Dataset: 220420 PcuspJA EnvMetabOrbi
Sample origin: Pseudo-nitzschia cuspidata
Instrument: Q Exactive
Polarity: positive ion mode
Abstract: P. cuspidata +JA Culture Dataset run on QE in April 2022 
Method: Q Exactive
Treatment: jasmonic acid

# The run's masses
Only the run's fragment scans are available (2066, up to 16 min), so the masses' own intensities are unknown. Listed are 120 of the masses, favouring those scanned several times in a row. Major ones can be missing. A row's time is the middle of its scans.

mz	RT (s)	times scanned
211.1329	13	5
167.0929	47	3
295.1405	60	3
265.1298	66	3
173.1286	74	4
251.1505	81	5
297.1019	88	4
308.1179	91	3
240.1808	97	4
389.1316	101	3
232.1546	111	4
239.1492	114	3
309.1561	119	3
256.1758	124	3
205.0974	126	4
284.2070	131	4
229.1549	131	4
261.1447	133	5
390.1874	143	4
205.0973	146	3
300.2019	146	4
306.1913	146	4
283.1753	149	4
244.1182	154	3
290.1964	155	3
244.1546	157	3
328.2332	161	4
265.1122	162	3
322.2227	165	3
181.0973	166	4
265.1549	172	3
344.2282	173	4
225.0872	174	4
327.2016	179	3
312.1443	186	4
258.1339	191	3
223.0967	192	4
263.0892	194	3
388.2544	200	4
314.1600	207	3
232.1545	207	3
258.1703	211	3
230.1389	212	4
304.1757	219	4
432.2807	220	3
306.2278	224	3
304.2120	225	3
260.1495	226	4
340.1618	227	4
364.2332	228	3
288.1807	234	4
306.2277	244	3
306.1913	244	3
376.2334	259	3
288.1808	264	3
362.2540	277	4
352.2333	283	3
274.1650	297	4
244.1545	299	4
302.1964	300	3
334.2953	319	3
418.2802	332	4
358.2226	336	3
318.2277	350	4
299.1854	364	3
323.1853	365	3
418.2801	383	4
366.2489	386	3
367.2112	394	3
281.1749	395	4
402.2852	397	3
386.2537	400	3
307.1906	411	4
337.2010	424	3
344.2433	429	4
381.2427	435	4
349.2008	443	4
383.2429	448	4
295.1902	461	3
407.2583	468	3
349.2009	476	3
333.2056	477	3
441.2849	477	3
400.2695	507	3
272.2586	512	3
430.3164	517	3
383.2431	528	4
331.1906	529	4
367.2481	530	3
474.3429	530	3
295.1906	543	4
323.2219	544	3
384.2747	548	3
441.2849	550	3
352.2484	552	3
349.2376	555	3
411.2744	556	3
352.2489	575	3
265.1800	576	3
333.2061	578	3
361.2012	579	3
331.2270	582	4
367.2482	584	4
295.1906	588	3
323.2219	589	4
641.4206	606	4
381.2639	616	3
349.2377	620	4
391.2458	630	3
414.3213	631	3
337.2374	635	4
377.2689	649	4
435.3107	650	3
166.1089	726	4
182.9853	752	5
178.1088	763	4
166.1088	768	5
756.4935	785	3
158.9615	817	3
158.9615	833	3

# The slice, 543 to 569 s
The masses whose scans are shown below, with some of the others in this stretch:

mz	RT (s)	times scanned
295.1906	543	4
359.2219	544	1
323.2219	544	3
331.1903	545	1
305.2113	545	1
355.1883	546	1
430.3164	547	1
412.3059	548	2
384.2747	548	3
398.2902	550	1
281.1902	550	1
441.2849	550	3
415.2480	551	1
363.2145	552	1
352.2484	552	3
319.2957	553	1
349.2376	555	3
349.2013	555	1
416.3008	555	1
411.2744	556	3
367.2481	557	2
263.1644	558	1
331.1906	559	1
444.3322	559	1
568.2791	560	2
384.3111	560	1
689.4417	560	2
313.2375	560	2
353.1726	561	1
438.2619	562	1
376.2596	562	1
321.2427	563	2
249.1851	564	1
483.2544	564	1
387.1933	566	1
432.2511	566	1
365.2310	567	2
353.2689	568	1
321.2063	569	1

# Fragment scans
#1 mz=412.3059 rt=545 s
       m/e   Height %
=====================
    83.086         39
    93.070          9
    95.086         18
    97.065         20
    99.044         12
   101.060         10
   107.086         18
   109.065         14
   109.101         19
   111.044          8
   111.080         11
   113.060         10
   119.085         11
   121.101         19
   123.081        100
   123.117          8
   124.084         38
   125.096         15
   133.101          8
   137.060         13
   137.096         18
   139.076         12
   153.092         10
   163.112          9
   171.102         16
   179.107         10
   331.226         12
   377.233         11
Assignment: Likely formula C23H38O5 ([M+NH4]+, ion C23H42NO5+).
Peaks: 331.226 = C21H31O3+ | 179.107 = C11H15O2+ | 171.102 = C9H15O3+ | 163.112 = C11H15O+ | 153.092 = C9H13O2+ | 139.076 = C8H11O2+ | 137.060 = C8H9O2+ | 125.096 = C8H13O+ | 123.117 = C9H15+ | 119.085 = C9H11+ | 113.060 = C6H9O2+ | 111.080 = C7H11O+ | 111.044 = C6H7O2+ | 109.101 = C8H13+ | 109.065 = C7H9O+ | 107.086 = C8H11+ | 101.060 = C5H9O2+ | 99.044 = C5H7O2+ | 97.065 = C6H9O+ | 95.086 = C7H11+ | 93.070 = C7H9+ | 83.086 = C6H11+

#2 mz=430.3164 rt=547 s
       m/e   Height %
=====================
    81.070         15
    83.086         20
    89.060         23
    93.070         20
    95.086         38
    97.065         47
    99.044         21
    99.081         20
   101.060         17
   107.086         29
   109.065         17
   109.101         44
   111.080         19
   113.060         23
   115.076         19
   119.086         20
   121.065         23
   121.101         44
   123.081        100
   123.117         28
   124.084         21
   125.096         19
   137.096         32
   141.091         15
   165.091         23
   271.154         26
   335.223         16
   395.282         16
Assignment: Best ion formula, uncertain: C23H44NO6+. Another ion of the same compound would help confirm this.
Peaks: 335.223 = C20H31O4+ | 271.154 = C14H23O5+ | 165.091 = C10H13O2+ | 141.091 = C8H13O2+ | 125.096 = C8H13O+ | 123.117 = C9H15+ | 121.065 = C8H9O+ | 119.086 = C9H11+ | 115.076 = C6H11O2+ | 113.060 = C6H9O2+ | 111.080 = C7H11O+ | 109.101 = C8H13+ | 109.065 = C7H9O+ | 107.086 = C8H11+ | 101.060 = C5H9O2+ | 99.081 = C6H11O+ | 99.044 = C5H7O2+ | 97.065 = C6H9O+ | 95.086 = C7H11+ | 93.070 = C7H9+ | 83.086 = C6H11+ | 81.070 = C6H9+

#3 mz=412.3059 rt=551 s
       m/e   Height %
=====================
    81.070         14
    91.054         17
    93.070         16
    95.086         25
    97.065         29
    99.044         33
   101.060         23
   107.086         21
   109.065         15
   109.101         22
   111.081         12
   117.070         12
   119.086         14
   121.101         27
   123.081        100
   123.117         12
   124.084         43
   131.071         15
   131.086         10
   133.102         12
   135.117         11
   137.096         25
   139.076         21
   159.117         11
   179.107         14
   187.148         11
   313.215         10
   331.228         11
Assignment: Likely formula C23H38O5 ([M+NH4]+, ion C23H42NO5+).
Peaks: 331.228 = C21H31O3+ | 187.148 = C14H19+ | 179.107 = C11H15O2+ | 139.076 = C8H11O2+ | 135.117 = C10H15+ | 131.086 = C10H11+ | 131.071 = C6H11O3+ | 123.117 = C9H15+ | 119.086 = C9H11+ | 117.070 = C9H9+ | 111.081 = C7H11O+ | 109.101 = C8H13+ | 109.065 = C7H9O+ | 107.086 = C8H11+ | 101.060 = C5H9O2+ | 99.044 = C5H7O2+ | 97.065 = C6H9O+ | 95.086 = C7H11+ | 93.070 = C7H9+ | 91.054 = C7H7+ | 81.070 = C6H9+

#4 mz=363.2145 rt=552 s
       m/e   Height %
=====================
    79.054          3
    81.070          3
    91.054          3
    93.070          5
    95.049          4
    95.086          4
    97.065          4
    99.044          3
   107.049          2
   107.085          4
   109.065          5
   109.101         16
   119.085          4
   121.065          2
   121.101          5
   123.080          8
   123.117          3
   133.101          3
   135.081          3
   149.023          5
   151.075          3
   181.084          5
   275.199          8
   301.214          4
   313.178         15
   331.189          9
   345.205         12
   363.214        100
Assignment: Best ion formula, uncertain: C19H32NaO5+.
Peaks: 363.214 = precursor | 331.189 = C18H28NaO4+ (CH4O lost) | 301.214 = C18H30NaO2+ (CH2O3 lost) | 275.199 = C16H28NaO2+ (C3H4O3 lost) | 181.084 = C8H14NaO3+ | 151.075 = C9H11O2+ | 149.023 = C8H5O3+ | 135.081 = C9H11O+ | 123.117 = C9H15+ | 121.065 = C8H9O+ | 119.085 = C9H11+ | 109.101 = C8H13+ | 109.065 = C7H9O+ | 107.085 = C8H11+ | 107.049 = C7H7O+ | 99.044 = C5H7O2+ | 97.065 = C6H9O+ | 95.086 = C7H11+ | 95.049 = C6H7O+ | 93.070 = C7H9+ | 91.054 = C7H7+ | 81.070 = C6H9+ | 79.054 = C6H7+

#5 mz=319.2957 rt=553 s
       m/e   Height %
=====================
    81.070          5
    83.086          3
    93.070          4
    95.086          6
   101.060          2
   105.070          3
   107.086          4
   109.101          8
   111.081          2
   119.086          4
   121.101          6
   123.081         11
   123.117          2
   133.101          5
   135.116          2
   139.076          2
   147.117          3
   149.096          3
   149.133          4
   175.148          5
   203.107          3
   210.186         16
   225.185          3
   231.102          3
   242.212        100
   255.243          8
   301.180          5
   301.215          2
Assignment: Low-mass fragments fit 109.101 C8H13+, 95.086 C7H11+. Formula candidates: C17H39N2O3+, score 0.14.

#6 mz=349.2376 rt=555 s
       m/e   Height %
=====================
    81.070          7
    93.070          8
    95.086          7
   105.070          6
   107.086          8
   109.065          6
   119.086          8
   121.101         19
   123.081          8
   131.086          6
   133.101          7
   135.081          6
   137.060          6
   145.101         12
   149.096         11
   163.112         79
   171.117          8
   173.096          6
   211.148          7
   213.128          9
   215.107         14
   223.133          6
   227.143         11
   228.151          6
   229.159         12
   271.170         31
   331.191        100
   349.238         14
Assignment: The ion is C21H33O4+.
Peaks: 349.238 = precursor | 271.170 = C18H23O2+ | 229.159 = C16H21O+ | 223.133 = C13H19O3+ | 173.096 = C12H13O+ | 171.117 = C13H15+ | 163.112 = C11H15O+ | 149.096 = C10H13O+ | 145.101 = C11H13+ | 137.060 = C8H9O2+ | 135.081 = C9H11O+ | 131.086 = C10H11+ | 119.086 = C9H11+ | 109.065 = C7H9O+ | 107.086 = C8H11+ | 105.070 = C8H9+ | 95.086 = C7H11+ | 93.070 = C7H9+ | 81.070 = C6H9+

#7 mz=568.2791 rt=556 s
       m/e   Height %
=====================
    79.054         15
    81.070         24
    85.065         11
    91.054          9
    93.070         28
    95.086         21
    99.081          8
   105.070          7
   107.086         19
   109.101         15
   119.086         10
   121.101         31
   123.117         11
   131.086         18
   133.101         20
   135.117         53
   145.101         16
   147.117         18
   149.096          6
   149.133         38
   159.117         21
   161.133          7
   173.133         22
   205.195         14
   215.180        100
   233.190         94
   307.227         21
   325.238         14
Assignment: A weak lead: SQMG 16:3, C25H42O11S, [M+NH4]+.
Peaks: 325.238 = C19H33O4+ | 307.227 = C19H31O3+ | 233.190 = C16H25O+ | 215.180 = C16H23+ | 205.195 = C15H25+ | 173.133 = C13H17+ | 161.133 = C12H17+ | 149.133 = C11H17+ | 149.096 = C10H13O+ | 147.117 = C11H15+ | 145.101 = C11H13+ | 135.117 = C10H15+ | 131.086 = C10H11+ | 123.117 = C9H15+ | 119.086 = C9H11+ | 109.101 = C8H13+ | 107.086 = C8H11+ | 105.070 = C8H9+ | 99.081 = C6H11O+ | 95.086 = C7H11+ | 93.070 = C7H9+ | 91.054 = C7H7+ | 85.065 = C5H9O+ | 81.070 = C6H9+ | 79.054 = C6H7+

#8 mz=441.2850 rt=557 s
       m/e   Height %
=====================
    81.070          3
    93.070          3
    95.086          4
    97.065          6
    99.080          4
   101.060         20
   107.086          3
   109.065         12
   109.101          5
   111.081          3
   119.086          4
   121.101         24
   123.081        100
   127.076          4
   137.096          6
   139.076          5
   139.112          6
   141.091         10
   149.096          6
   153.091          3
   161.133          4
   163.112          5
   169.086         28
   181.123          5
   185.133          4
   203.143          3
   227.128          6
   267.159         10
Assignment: Likely formula C24H40O7 ([M+H]+, ion C24H41O7+).
Peaks: 267.159 = C15H23O4+ | 227.128 = C12H19O4+ | 185.133 = C14H17+ | 181.123 = C11H17O2+ | 169.086 = C9H13O3+ | 163.112 = C11H15O+ | 149.096 = C10H13O+ | 141.091 = C8H13O2+ | 139.112 = C9H15O+ | 139.076 = C8H11O2+ | 109.101 = C8H13+ | 109.065 = C7H9O+ | 101.060 = C5H9O2+ | 99.080 = C6H11O+ | 97.065 = C6H9O+ | 95.086 = C7H11+

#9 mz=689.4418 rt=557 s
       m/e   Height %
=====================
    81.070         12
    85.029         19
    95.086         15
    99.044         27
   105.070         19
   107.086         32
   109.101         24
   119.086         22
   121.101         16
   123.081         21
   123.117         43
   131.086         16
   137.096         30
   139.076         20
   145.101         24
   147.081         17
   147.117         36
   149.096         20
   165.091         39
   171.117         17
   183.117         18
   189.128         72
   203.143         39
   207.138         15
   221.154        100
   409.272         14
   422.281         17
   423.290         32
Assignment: Formula candidates: C43H61O7+, score 0.81. The first would be C43H60O7 as [M+H]+. Under C43H61O7+: assigned ions: 423.290 C28H39O3+, 221.154 C14H21O2+, 207.138 C13H19O2+, 203.143 C14H19O+, 189.128 C13H17O+, 183.117 C14H15+, 171.117 C13H15+, 165.091 C10H13O2+, 149.096 C10H13O+, 147.117 C11H15+, 147.081 C10H11O+, 145.101 C11H13+, 139.076 C8H11O2+, 131.086 C10H11+, 123.117 C9H15+, 119.086 C9H11+, 109.101 C8H13+, 107.086 C8H11+, 105.070 C8H9+, 99.044 C5H7O2+, 95.086 C7H11+, 85.029 C4H5O2+, 81.070 C6H9+.

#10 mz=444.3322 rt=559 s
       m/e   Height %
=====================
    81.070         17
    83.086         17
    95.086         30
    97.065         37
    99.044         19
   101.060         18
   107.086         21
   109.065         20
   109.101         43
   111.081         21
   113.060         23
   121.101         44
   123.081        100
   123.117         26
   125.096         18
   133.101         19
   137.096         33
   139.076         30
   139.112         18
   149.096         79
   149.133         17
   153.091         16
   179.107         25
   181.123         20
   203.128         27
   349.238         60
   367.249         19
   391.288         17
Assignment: Likely formula C24H42O6 ([M+NH4]+, ion C24H46NO6+).
Peaks: 367.249 = C21H35O5+ | 349.238 = C21H33O4+ | 203.128 = C10H19O4+ | 181.123 = C11H17O2+ | 179.107 = C11H15O2+ | 153.091 = C9H13O2+ | 149.133 = C11H17+ | 149.096 = C10H13O+ | 139.112 = C9H15O+ | 139.076 = C8H11O2+ | 125.096 = C8H13O+ | 123.117 = C9H15+ | 113.060 = C6H9O2+ | 111.081 = C7H11O+ | 109.101 = C8H13+ | 109.065 = C7H9O+ | 107.086 = C8H11+ | 101.060 = C5H9O2+ | 99.044 = C5H7O2+ | 97.065 = C6H9O+ | 95.086 = C7H11+ | 83.086 = C6H11+ | 81.070 = C6H9+

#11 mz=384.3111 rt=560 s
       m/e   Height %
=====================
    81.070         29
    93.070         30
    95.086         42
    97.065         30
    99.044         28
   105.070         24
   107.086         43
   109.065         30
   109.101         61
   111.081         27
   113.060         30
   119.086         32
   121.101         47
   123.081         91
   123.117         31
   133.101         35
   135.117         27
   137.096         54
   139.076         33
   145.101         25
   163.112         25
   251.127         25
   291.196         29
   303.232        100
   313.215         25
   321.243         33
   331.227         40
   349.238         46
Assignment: Best ion formula, uncertain: C22H42NO4+.
Peaks: 321.243 = C20H33O3+ | 303.232 = C20H31O2+ | 163.112 = C11H15O+ | 145.101 = C11H13+ | 139.076 = C8H11O2+ | 135.117 = C10H15+ | 123.117 = C9H15+ | 119.086 = C9H11+ | 113.060 = C6H9O2+ | 111.081 = C7H11O+ | 109.101 = C8H13+ | 109.065 = C7H9O+ | 107.086 = C8H11+ | 105.070 = C8H9+ | 99.044 = C5H7O2+ | 97.065 = C6H9O+ | 95.086 = C7H11+ | 93.070 = C7H9+ | 81.070 = C6H9+

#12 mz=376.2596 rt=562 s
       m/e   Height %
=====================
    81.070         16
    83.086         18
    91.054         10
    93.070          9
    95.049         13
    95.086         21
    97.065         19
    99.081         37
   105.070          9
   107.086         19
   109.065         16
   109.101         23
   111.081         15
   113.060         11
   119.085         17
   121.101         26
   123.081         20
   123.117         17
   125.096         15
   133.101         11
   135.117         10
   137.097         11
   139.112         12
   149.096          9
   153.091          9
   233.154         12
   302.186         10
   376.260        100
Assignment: Best ion formula, uncertain: C21H34N3O3+. This spectrum alone may not be enough to confirm it.
Peaks: 376.260 = precursor | 302.186 = C17H24N3O2+ (C4H10O lost) | 233.154 = C15H21O2+ | 153.091 = C9H13O2+ | 149.096 = C10H13O+ | 139.112 = C9H15O+ | 135.117 = C10H15+ | 125.096 = C8H13O+ | 123.117 = C9H15+ | 119.085 = C9H11+ | 113.060 = C6H9O2+ | 111.081 = C7H11O+ | 109.101 = C8H13+ | 109.065 = C7H9O+ | 107.086 = C8H11+ | 105.070 = C8H9+ | 99.081 = C6H11O+ | 97.065 = C6H9O+ | 95.086 = C7H11+ | 95.049 = C6H7O+ | 93.070 = C7H9+ | 91.054 = C7H7+ | 83.086 = C6H11+ | 81.070 = C6H9+
Chance of each structure for C21H33N3O3 [M+H]+: CC(C)(C)C(=O)Nc1cc(NC(=O)C(C)(C)C)cc(NC(=O)C(C)(C)C)c1 (29%) | other (71%)

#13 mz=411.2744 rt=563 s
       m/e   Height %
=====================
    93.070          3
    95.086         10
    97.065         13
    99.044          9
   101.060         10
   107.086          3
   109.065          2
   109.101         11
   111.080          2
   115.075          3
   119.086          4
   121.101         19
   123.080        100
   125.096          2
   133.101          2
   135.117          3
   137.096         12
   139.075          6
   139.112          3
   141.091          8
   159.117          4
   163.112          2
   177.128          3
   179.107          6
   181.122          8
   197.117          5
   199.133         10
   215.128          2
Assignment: Best ion formula, uncertain: C23H39O6+.
Peaks: 199.133 = C11H19O3+ | 197.117 = C11H17O3+ | 181.122 = C11H17O2+ | 179.107 = C11H15O2+ | 141.091 = C8H13O2+ | 139.075 = C8H11O2+ | 119.086 = C9H11+ | 109.101 = C8H13+ | 101.060 = C5H9O2+ | 99.044 = C5H7O2+ | 97.065 = C6H9O+ | 95.086 = C7H11+

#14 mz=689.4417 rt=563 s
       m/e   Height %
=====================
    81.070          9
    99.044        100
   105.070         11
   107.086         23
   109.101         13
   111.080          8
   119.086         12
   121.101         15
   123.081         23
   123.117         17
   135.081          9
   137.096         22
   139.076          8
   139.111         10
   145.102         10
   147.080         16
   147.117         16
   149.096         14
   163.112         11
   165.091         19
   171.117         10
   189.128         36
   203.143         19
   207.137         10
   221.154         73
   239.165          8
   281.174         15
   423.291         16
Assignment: Formula candidates: C43H61O7+, score 0.73. The first would be C43H60O7 as [M+H]+. Under C43H61O7+: assigned product ions: 423.291 C28H39O3+, 239.165 C14H23O3+, 221.154 C14H21O2+, 203.143 C14H19O+, 189.128 C13H17O+, 171.117 C13H15+, 165.091 C10H13O2+, 163.112 C11H15O+, 149.096 C10H13O+, 147.117 C11H15+, 147.080 C10H11O+, 145.102 C11H13+, 139.111 C9H15O+, 139.076 C8H11O2+, 135.081 C9H11O+, 123.117 C9H15+, 119.086 C9H11+, 111.080 C7H11O+, 109.101 C8H13+, 107.086 C8H11+, 105.070 C8H9+, 99.044 C5H7O2+, 81.070 C6H9+.

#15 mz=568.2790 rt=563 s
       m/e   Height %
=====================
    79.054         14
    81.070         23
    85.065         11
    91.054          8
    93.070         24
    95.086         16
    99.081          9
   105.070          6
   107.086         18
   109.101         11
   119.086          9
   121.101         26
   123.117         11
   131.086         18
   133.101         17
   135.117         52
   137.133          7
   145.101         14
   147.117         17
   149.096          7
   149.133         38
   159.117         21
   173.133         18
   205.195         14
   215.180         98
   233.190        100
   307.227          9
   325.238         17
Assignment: A weak lead: SQMG 16:3, C25H42O11S, [M+NH4]+.
Peaks: 325.238 = C19H33O4+ | 307.227 = C19H31O3+ | 233.190 = C16H25O+ | 215.180 = C16H23+ | 205.195 = C15H25+ | 173.133 = C13H17+ | 149.133 = C11H17+ | 149.096 = C10H13O+ | 147.117 = C11H15+ | 145.101 = C11H13+ | 137.133 = C10H17+ | 135.117 = C10H15+ | 131.086 = C10H11+ | 123.117 = C9H15+ | 119.086 = C9H11+ | 109.101 = C8H13+ | 107.086 = C8H11+ | 105.070 = C8H9+ | 99.081 = C6H11O+ | 95.086 = C7H11+ | 93.070 = C7H9+ | 91.054 = C7H7+ | 85.065 = C5H9O+ | 81.070 = C6H9+ | 79.054 = C6H7+

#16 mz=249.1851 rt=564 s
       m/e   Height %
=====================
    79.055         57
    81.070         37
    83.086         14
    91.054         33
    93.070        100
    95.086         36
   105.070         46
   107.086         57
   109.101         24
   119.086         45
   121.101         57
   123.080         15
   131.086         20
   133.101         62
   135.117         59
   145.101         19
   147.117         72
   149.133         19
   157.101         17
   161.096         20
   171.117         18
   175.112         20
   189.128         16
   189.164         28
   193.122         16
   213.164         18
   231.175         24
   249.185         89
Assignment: The ion is C16H25O2+.
Peaks: 249.185 = precursor | 231.175 = C16H23O+ (H2O lost) | 213.164 = C16H21+ (2 H2O lost) | 193.122 = C12H17O2+ (C4H8 lost) | 189.164 = C14H21+ (C2H4O2 lost) | 189.128 = C13H17O+ (C3H8O lost) | 175.112 = C12H15O+ (C4H10O lost) | 171.117 = C13H15+ | 161.096 = C11H13O+ (C5H12O lost) | 149.133 = C11H17+ | 147.117 = C11H15+ | 145.101 = C11H13+ | 135.117 = C10H15+ | 131.086 = C10H11+ | 119.086 = C9H11+ | 109.101 = C8H13+ | 107.086 = C8H11+ | 105.070 = C8H9+ | 95.086 = C7H11+ | 93.070 = C7H9+ | 91.054 = C7H7+ | 83.086 = C6H11+ | 81.070 = C6H9+ | 79.055 = C6H7+

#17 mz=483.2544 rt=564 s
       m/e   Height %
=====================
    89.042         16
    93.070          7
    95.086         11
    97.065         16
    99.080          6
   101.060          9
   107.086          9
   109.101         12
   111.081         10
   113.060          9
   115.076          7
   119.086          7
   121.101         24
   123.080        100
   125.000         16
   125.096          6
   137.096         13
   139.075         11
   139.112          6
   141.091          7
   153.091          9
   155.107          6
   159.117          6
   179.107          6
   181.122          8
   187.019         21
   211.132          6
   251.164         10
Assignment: Low-mass fragments fit 155.107 C9H15O2+, 153.091 C9H13O2+, 141.091 C8H13O2+, 139.112 C9H15O+, 125.096 C8H13O+, 119.086 C9H11+, 115.076 C6H11O2+, 113.060 C6H9O2+, 111.081 C7H11O+, 109.101 C8H13+, 107.086 C8H11+, 101.060 C5H9O2+, 99.080 C6H11O+, 97.065 C6H9O+, 95.086 C7H11+, 93.070 C7H9+.

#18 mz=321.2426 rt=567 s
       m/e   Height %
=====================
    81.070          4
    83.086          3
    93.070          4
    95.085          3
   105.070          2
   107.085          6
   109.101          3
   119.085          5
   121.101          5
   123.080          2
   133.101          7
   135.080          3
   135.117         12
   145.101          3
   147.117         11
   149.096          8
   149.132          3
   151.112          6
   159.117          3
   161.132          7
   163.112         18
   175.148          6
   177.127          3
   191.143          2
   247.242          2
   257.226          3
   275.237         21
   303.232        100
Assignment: Likely formula C20H32O3 ([M+H]+, ion C20H33O3+).
Peaks: 303.232 = C20H31O2+ (H2O lost) | 275.237 = C19H31O+ (CH2O2 lost) | 175.148 = C13H19+ | 163.112 = C11H15O+ | 161.132 = C12H17+ | 151.112 = C10H15O+ | 149.096 = C10H13O+ | 147.117 = C11H15+ | 135.117 = C10H15+ | 119.085 = C9H11+ | 107.085 = C8H11+
Chance of each structure for C20H32O3 [M+H]+: 12,15-Epoxy-13,14-dimethyloctadeca-12,14,16-trienoic acid, CC=Cc1oc(CCCCCCCCCCC(=O)O)c(C)c1C (44%) | 6-Oxocativic acid, CC1=CC(=O)C2C(C)(C)CCCC2(C)C1CCC(C)CC(=O)O (6%) | other (50%)

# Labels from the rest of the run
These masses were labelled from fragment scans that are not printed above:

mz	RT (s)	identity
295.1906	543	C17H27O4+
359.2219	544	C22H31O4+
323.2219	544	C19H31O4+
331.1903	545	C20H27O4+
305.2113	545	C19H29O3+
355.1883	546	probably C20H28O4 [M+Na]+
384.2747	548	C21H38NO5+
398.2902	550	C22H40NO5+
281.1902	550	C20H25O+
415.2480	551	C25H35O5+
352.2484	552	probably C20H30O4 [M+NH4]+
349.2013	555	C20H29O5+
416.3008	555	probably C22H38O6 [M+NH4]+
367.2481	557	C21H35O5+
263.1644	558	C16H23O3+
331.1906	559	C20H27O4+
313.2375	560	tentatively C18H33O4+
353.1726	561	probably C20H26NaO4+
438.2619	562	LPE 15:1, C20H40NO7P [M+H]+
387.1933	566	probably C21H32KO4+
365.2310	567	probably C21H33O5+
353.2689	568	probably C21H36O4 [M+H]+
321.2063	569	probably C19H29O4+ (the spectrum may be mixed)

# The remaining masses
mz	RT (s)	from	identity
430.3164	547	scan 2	tentatively C23H44NO6+
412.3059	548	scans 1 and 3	probably C23H38O5 [M+NH4]+
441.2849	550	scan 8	probably C24H40O7 [M+H]+
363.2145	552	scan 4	tentatively C19H32NaO5+
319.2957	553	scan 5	unknown
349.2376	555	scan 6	C21H33O4+
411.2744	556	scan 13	tentatively C23H39O6+
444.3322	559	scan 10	probably C24H42O6 [M+NH4]+
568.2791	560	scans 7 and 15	tentatively SQMG 16:3, C25H42O11S [M+NH4]+
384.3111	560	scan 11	tentatively C22H42NO4+
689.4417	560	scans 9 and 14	unknown
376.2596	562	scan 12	tentatively C21H34N3O3+
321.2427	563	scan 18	probably C20H32O3 [M+H]+
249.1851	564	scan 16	C16H25O2+
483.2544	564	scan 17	unknown
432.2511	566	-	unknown